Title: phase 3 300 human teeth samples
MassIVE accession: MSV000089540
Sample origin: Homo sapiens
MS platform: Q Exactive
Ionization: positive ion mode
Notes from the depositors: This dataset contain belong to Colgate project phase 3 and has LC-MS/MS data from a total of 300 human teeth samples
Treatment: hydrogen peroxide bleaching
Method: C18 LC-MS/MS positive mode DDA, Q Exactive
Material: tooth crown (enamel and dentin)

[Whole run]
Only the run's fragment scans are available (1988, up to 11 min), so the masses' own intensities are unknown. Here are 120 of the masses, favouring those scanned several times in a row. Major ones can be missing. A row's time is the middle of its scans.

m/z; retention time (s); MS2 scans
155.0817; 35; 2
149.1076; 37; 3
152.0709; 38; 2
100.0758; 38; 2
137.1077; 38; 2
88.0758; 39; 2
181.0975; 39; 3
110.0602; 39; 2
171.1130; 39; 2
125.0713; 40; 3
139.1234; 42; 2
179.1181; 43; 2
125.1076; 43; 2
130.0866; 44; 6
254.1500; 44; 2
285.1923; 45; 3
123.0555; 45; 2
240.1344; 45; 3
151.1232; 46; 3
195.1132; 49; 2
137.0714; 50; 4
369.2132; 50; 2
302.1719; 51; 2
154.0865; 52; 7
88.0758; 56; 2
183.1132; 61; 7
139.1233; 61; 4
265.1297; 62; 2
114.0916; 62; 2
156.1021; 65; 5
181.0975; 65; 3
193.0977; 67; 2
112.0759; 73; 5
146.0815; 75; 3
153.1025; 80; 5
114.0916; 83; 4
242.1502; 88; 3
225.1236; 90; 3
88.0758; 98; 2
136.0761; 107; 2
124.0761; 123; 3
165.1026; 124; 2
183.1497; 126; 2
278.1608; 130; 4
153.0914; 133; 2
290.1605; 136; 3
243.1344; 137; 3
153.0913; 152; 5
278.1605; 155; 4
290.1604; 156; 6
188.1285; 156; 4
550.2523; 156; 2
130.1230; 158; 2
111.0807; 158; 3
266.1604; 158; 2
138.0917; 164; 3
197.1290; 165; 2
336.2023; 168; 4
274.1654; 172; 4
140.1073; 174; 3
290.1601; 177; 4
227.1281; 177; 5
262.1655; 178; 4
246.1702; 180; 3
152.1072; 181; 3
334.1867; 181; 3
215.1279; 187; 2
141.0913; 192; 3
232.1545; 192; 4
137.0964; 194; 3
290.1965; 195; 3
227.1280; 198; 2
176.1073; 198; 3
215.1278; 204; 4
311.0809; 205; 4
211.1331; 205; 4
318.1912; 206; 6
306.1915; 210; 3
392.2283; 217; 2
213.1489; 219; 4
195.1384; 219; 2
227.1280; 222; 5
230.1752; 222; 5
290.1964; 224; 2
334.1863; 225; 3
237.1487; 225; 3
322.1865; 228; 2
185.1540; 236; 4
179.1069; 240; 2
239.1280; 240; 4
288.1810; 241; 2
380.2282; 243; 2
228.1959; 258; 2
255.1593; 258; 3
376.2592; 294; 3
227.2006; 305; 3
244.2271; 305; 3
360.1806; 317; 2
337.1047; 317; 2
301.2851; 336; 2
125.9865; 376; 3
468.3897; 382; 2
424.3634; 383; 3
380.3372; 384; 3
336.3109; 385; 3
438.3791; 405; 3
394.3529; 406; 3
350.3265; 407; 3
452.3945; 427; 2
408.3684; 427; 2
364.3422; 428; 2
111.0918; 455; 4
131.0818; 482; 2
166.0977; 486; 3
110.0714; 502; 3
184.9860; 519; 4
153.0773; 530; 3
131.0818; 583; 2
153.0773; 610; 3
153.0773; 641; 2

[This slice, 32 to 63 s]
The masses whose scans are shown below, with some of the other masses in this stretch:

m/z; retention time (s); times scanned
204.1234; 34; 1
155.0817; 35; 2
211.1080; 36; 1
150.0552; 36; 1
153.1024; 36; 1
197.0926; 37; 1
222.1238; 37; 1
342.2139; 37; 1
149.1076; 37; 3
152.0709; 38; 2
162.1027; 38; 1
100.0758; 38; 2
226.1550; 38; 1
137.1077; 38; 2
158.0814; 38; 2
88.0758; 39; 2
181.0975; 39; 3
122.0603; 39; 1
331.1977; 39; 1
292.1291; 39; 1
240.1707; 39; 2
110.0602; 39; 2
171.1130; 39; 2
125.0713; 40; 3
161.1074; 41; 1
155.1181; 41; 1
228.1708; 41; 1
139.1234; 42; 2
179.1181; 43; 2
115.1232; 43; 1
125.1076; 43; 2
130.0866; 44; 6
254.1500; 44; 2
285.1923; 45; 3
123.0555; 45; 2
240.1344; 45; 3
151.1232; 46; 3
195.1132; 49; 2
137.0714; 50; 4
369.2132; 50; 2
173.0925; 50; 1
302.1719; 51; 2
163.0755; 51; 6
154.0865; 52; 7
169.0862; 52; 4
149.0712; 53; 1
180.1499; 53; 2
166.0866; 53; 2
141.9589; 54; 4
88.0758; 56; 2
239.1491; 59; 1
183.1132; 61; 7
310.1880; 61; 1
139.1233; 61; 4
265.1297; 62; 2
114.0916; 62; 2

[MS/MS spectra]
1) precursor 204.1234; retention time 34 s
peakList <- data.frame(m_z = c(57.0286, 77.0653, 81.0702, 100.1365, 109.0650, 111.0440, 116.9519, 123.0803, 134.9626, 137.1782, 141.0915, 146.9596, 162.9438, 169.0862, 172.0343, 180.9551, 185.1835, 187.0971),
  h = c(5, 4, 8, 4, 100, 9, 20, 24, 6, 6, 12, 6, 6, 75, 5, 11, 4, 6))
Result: Peaks explained: 169.0862 C9H13O3+, 109.0650 C7H9O+. C9H18NO4+; most likely C9H14O4 as [M+NH4]+. No structure assigned.

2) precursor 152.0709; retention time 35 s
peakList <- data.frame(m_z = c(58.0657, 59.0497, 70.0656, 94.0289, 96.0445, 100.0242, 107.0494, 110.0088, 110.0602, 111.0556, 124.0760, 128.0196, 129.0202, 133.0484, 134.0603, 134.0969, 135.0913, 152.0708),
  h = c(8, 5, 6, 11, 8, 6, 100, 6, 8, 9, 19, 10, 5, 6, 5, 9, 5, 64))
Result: Peaks explained: 124.0760 C7H10NO+, 110.0602 C6H8NO+, 107.0494 C7H7O+, 94.0289 C5H4NO+. Ion formula C8H10NO2+; adduct and structure open.

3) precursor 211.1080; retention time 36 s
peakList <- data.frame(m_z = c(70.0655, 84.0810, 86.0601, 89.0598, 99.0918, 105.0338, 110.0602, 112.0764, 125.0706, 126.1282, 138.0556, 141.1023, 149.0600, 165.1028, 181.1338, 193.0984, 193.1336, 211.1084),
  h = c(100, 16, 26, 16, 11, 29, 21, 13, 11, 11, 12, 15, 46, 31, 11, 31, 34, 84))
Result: Assigned product ions: 193.0984 C10H13N2O2+, 165.1028 C9H13N2O+, 149.0600 C9H9O2+, 105.0338 C7H5O+, 86.0601 C4H8NO+, 70.0655 C4H8N+. Ion formula C10H15N2O3+; adduct and structure open.

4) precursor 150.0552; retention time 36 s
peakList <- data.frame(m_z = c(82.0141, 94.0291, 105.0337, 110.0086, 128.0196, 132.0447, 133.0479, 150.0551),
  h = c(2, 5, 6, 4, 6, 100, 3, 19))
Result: Assigned ions: 132.0447 C8H6NO+, 105.0337 C7H5O+, 94.0291 C5H4NO+. Ion formula C8H8NO2+; adduct and structure open.

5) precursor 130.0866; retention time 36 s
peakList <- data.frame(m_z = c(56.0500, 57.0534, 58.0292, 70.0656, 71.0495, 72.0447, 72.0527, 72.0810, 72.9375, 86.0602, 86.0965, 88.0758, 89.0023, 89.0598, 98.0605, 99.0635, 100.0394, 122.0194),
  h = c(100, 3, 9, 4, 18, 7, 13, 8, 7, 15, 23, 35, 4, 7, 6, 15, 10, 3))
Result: Assigned ions: 88.0758 C4H10NO+, 56.0500 C3H6N+. C6H12NO2+; most likely C6H11NO2 as [M+H]+. No structure assigned.

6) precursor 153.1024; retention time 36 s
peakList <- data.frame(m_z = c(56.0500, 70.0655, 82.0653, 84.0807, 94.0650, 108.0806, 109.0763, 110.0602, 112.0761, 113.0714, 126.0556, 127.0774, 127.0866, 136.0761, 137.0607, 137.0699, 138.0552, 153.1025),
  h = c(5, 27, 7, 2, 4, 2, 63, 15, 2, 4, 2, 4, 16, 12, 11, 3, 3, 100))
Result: Peaks explained: 136.0761 C8H10NO+, 127.0866 C6H11N2O+, 110.0602 C6H8NO+, 109.0763 C6H9N2+, 82.0653 C5H8N+, 70.0655 C4H8N+. Ion formula C8H13N2O+; adduct and structure open.

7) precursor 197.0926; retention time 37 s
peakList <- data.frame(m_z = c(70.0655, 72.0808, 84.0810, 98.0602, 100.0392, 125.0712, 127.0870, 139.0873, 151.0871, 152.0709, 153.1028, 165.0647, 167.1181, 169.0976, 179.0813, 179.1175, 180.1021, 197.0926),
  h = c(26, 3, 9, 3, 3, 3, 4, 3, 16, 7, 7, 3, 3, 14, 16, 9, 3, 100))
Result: Assigned product ions: 179.0813 C9H11N2O2+, 151.0871 C8H11N2O+, 70.0655 C4H8N+. Ion formula C9H13N2O3+; adduct and structure open.

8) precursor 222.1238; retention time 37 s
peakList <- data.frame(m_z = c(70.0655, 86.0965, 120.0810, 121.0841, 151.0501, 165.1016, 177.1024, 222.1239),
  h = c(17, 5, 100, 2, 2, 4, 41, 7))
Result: Assigned ions: 177.1024 C10H13N2O+, 120.0810 C8H10N+, 86.0965 C5H12N+, 70.0655 C4H8N+. Ion formula C11H16N3O2+; adduct and structure open.

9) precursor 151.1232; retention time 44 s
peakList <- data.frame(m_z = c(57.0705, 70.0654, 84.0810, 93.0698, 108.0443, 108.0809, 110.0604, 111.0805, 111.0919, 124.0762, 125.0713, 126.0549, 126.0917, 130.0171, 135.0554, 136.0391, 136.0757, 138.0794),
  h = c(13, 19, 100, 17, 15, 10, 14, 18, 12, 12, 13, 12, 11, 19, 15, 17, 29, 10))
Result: Assigned product ions: 84.0810 C5H10N+, 70.0654 C4H8N+. Best ion formula, uncertain: C9H15N2+. Much of the strong signal is not assigned to this ion.

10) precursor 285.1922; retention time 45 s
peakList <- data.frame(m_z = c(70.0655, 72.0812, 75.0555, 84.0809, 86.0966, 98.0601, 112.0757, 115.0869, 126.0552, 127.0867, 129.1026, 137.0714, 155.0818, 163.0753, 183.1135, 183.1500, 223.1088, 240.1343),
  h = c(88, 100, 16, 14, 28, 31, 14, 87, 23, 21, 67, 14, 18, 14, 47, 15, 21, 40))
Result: C13H25N4O3+; most likely C13H24N4O3 as [M+H]+. No structure assigned. This scan alone may not settle the call.

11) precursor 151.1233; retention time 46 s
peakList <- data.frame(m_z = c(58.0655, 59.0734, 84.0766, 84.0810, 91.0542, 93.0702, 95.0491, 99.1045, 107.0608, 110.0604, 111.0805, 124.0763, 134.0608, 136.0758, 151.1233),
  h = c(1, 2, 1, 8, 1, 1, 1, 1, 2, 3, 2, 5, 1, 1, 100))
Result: Fragments: 107.0608 C6H7N2+, 84.0810 C5H10N+. C9H15N2+; most likely C9H14N2 as [M+H]+. No structure assigned.
Structure candidates for C9H14N2 [M+H]+, most likely first: Pheniprazine, CC(Cc1ccccc1)NN (0.29); 2,7a-dimethyl-1,2,3,3a-tetrahydrobenzimidazole, CC1NC2C=CC=CC2(C)N1 (0.04); not listed (0.67)

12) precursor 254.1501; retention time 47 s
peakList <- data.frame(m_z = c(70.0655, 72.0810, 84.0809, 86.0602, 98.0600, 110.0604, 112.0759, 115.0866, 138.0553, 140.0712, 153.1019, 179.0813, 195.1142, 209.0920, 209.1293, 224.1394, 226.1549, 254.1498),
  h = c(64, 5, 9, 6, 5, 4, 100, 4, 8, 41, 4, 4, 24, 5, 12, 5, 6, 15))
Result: C12H20N3O3+; most likely C12H19N3O3 as [M+H]+. No structure assigned. Likely class: Carboxylic acids and derivatives.
Structure candidates for C12H19N3O3 [M+H]+, most likely first: CC(=O)N1CCCC1C(=O)N1CCCC1C(N)=O (0.49); CC=C(NC(=O)C1CCCN1C(C)=O)C(=O)NC (0.03); not listed (0.48)

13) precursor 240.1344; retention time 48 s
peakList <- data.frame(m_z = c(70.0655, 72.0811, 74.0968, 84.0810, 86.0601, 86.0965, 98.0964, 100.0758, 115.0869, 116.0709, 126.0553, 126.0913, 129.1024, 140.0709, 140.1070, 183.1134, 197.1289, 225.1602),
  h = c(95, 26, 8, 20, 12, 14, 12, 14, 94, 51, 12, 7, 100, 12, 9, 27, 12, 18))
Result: C11H18N3O3+; most likely C11H17N3O3 as [M+H]+. No structure assigned. This scan alone may not settle the call.
Structure candidates for C11H17N3O3 [M+H]+, most likely first: O=C1CCC(C(=O)NCC(=O)N2CCCC2)N1 (0.19); not listed (0.81)

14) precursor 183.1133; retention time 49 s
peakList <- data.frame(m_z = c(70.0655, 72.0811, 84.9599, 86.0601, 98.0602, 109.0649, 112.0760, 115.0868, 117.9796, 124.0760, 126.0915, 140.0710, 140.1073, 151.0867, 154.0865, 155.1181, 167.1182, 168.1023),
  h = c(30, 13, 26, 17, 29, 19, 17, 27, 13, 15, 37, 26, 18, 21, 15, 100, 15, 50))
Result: Best ion formula, uncertain: C9H15N2O2+. This scan alone may not settle the call.

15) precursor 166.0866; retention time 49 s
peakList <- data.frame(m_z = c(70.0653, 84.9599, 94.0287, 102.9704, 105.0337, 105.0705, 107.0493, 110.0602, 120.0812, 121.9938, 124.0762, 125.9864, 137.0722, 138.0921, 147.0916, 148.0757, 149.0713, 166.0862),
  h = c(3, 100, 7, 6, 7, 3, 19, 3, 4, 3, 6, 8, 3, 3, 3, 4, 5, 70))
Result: Best ion formula, uncertain: C9H12NO2+. Possibly formed in the source.

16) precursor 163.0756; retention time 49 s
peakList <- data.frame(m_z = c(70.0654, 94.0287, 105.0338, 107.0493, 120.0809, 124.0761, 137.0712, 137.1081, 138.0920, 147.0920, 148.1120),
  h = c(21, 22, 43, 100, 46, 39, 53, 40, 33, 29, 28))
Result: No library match. No confident formula. Low-mass fragments fit 107.0493 C7H7O+, 94.0287 C5H4NO+, 70.0654 C4H8N+.

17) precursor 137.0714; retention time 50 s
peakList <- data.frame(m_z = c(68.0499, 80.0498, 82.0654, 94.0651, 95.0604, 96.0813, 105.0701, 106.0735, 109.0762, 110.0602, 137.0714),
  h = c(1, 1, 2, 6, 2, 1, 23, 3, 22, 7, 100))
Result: Fragments: 110.0602 C6H8NO+, 109.0762 C6H9N2+, 94.0651 C6H8N+. Ion formula C7H9N2O+; adduct and structure open.

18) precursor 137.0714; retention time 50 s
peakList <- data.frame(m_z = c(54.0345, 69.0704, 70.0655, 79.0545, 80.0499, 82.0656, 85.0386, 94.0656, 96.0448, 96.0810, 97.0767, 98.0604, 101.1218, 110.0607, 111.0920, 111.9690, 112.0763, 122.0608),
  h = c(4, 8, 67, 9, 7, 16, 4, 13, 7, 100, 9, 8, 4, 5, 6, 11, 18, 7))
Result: Assigned product ions: 98.0604 C5H8NO+, 94.0656 C6H8N+, 82.0656 C5H8N+, 79.0545 C6H7+, 70.0655 C4H8N+, 69.0704 C5H9+. Best ion formula, uncertain: C7H9N2O+. Much of the strong signal is not assigned to this ion.

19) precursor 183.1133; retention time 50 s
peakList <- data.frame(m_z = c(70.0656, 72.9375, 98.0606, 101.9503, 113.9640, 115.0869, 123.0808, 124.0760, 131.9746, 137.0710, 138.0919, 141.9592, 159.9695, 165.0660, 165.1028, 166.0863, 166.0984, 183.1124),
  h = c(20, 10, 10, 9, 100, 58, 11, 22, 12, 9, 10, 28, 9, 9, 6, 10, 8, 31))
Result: Ion formula C9H15N2O2+; adduct and structure open. This scan alone may not settle the call. Much of the strong signal is not assigned to this ion.

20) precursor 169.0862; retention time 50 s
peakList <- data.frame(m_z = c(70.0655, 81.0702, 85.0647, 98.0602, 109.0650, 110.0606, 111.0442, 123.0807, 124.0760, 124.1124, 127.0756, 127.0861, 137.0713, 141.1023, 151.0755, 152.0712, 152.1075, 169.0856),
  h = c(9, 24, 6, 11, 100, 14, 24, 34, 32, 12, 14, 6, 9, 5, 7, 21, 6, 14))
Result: Assigned product ions: 123.0807 C8H11O+, 109.0650 C7H9O+. C9H13O3+; most likely C9H12O3 as [M+H]+. No structure assigned.
Structure candidates for C9H12O3 [M+H]+, most likely first: 3-methyl-2-(3-oxobutyl)-2H-furan-5-one, CC(=O)CCC1OC(=O)C=C1C (0.08); 3,5-dimethyl-5-(2-oxopropyl)furan-2-one, CC(=O)CC1(C)C=C(C)C(=O)O1 (0.05); 2-(3-oxobutyl)cyclopentane-1,3-dione, CC(=O)CCC1C(=O)CCC1=O (0.03); CC(=O)CCC1=C(C)COC1=O (in silico) (0.03); not listed (0.81)

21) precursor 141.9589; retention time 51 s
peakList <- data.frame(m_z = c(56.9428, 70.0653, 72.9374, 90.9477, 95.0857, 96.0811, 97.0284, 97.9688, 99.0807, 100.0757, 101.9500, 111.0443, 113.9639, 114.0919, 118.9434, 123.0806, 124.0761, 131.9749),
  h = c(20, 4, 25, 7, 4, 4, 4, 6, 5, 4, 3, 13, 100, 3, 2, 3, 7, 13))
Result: Reads as iron adduct ion (FeC3H4NO2+).

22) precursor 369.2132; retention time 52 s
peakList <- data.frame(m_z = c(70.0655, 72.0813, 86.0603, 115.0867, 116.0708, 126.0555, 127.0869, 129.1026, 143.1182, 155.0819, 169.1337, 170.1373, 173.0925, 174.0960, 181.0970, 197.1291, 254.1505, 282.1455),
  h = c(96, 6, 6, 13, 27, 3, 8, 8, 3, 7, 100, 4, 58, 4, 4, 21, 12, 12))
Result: Fragments: 197.1291 C10H17N2O2+, 173.0925 C7H13N2O3+, 169.1337 C9H17N2O+, 116.0708 C5H10NO2+, 115.0867 C5H11N2O+, 70.0655 C4H8N+. Likely Pro-Val-Gly-Pro, CC(C)C(NC(=O)C1CCCN1)C(=O)NCC(=O)N1CCCC1C(=O)O or a close isomer (C17H28N4O5, [M+H]+).

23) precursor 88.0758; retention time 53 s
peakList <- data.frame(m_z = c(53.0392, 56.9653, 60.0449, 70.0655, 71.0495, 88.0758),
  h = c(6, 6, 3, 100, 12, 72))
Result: C4H10NO+; most likely C4H9NO as [M+H]+. No structure assigned. This scan alone may not settle the call.
Structure candidates for C4H9NO [M+H]+, most likely first: 3-iminobutan-2-ol, CC(=N)C(C)O (0.12); 4-iminobutan-2-ol, CC(O)CC=N (0.07); 4-iminobutan-1-ol, N=CCCCO (0.05); not listed (0.76)

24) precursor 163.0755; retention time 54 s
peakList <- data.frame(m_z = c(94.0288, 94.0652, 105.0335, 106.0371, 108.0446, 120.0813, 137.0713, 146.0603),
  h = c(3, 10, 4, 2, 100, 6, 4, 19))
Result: Best ion formula, uncertain: C10H11O2+. This scan alone may not settle the call. Much of the strong signal is not assigned to this ion.

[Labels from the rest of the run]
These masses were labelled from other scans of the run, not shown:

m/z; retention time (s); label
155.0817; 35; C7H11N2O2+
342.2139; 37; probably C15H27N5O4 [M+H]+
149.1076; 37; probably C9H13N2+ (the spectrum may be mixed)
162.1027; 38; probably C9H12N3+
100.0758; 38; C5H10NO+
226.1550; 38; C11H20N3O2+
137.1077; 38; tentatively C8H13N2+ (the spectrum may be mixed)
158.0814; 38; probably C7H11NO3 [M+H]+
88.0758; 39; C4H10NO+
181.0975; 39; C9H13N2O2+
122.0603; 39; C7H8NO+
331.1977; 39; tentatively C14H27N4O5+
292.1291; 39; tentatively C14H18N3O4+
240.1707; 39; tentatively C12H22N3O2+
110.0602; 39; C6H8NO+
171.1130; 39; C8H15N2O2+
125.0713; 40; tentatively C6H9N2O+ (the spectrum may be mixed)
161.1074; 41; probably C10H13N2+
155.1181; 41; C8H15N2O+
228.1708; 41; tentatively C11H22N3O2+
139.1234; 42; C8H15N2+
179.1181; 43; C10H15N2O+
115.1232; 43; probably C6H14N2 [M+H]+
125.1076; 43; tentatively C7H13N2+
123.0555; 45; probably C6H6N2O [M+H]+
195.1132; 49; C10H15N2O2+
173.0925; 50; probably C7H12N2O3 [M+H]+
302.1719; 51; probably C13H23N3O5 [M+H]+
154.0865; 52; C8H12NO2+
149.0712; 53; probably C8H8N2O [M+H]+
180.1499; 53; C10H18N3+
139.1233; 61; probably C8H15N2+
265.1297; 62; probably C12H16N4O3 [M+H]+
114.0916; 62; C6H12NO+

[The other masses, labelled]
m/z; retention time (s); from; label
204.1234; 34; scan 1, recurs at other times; probably C9H14O4 [M+NH4]+ (perhaps background, or a peak's tail)
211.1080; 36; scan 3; C10H15N2O3+
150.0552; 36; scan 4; C8H8NO2+
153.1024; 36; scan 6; C8H13N2O+
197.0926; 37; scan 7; C9H13N2O3+
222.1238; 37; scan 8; C11H16N3O2+
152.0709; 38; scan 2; C8H10NO2+
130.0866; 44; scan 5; probably C6H11NO2 [M+H]+
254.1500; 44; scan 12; probably C12H19N3O3 [M+H]+
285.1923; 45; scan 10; probably C13H24N4O3 [M+H]+
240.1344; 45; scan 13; probably C11H17N3O3 [M+H]+
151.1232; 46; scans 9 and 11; probably C9H14N2 [M+H]+
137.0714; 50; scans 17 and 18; C7H9N2O+
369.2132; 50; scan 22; likely Pro-Val-Gly-Pro or an isomer, C17H28N4O5 [M+H]+
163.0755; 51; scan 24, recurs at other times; tentatively C10H11O2+ (the spectrum may be mixed) (perhaps background, or a peak's tail)
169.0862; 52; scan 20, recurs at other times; probably C9H12O3 [M+H]+ (perhaps background, or a peak's tail)
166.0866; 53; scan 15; tentatively C9H12NO2+
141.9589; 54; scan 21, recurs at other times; probably an iron adduct ion (perhaps background, or a peak's tail)
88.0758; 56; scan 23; probably C4H9NO [M+H]+
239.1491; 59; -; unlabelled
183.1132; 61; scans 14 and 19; tentatively C9H15N2O2+
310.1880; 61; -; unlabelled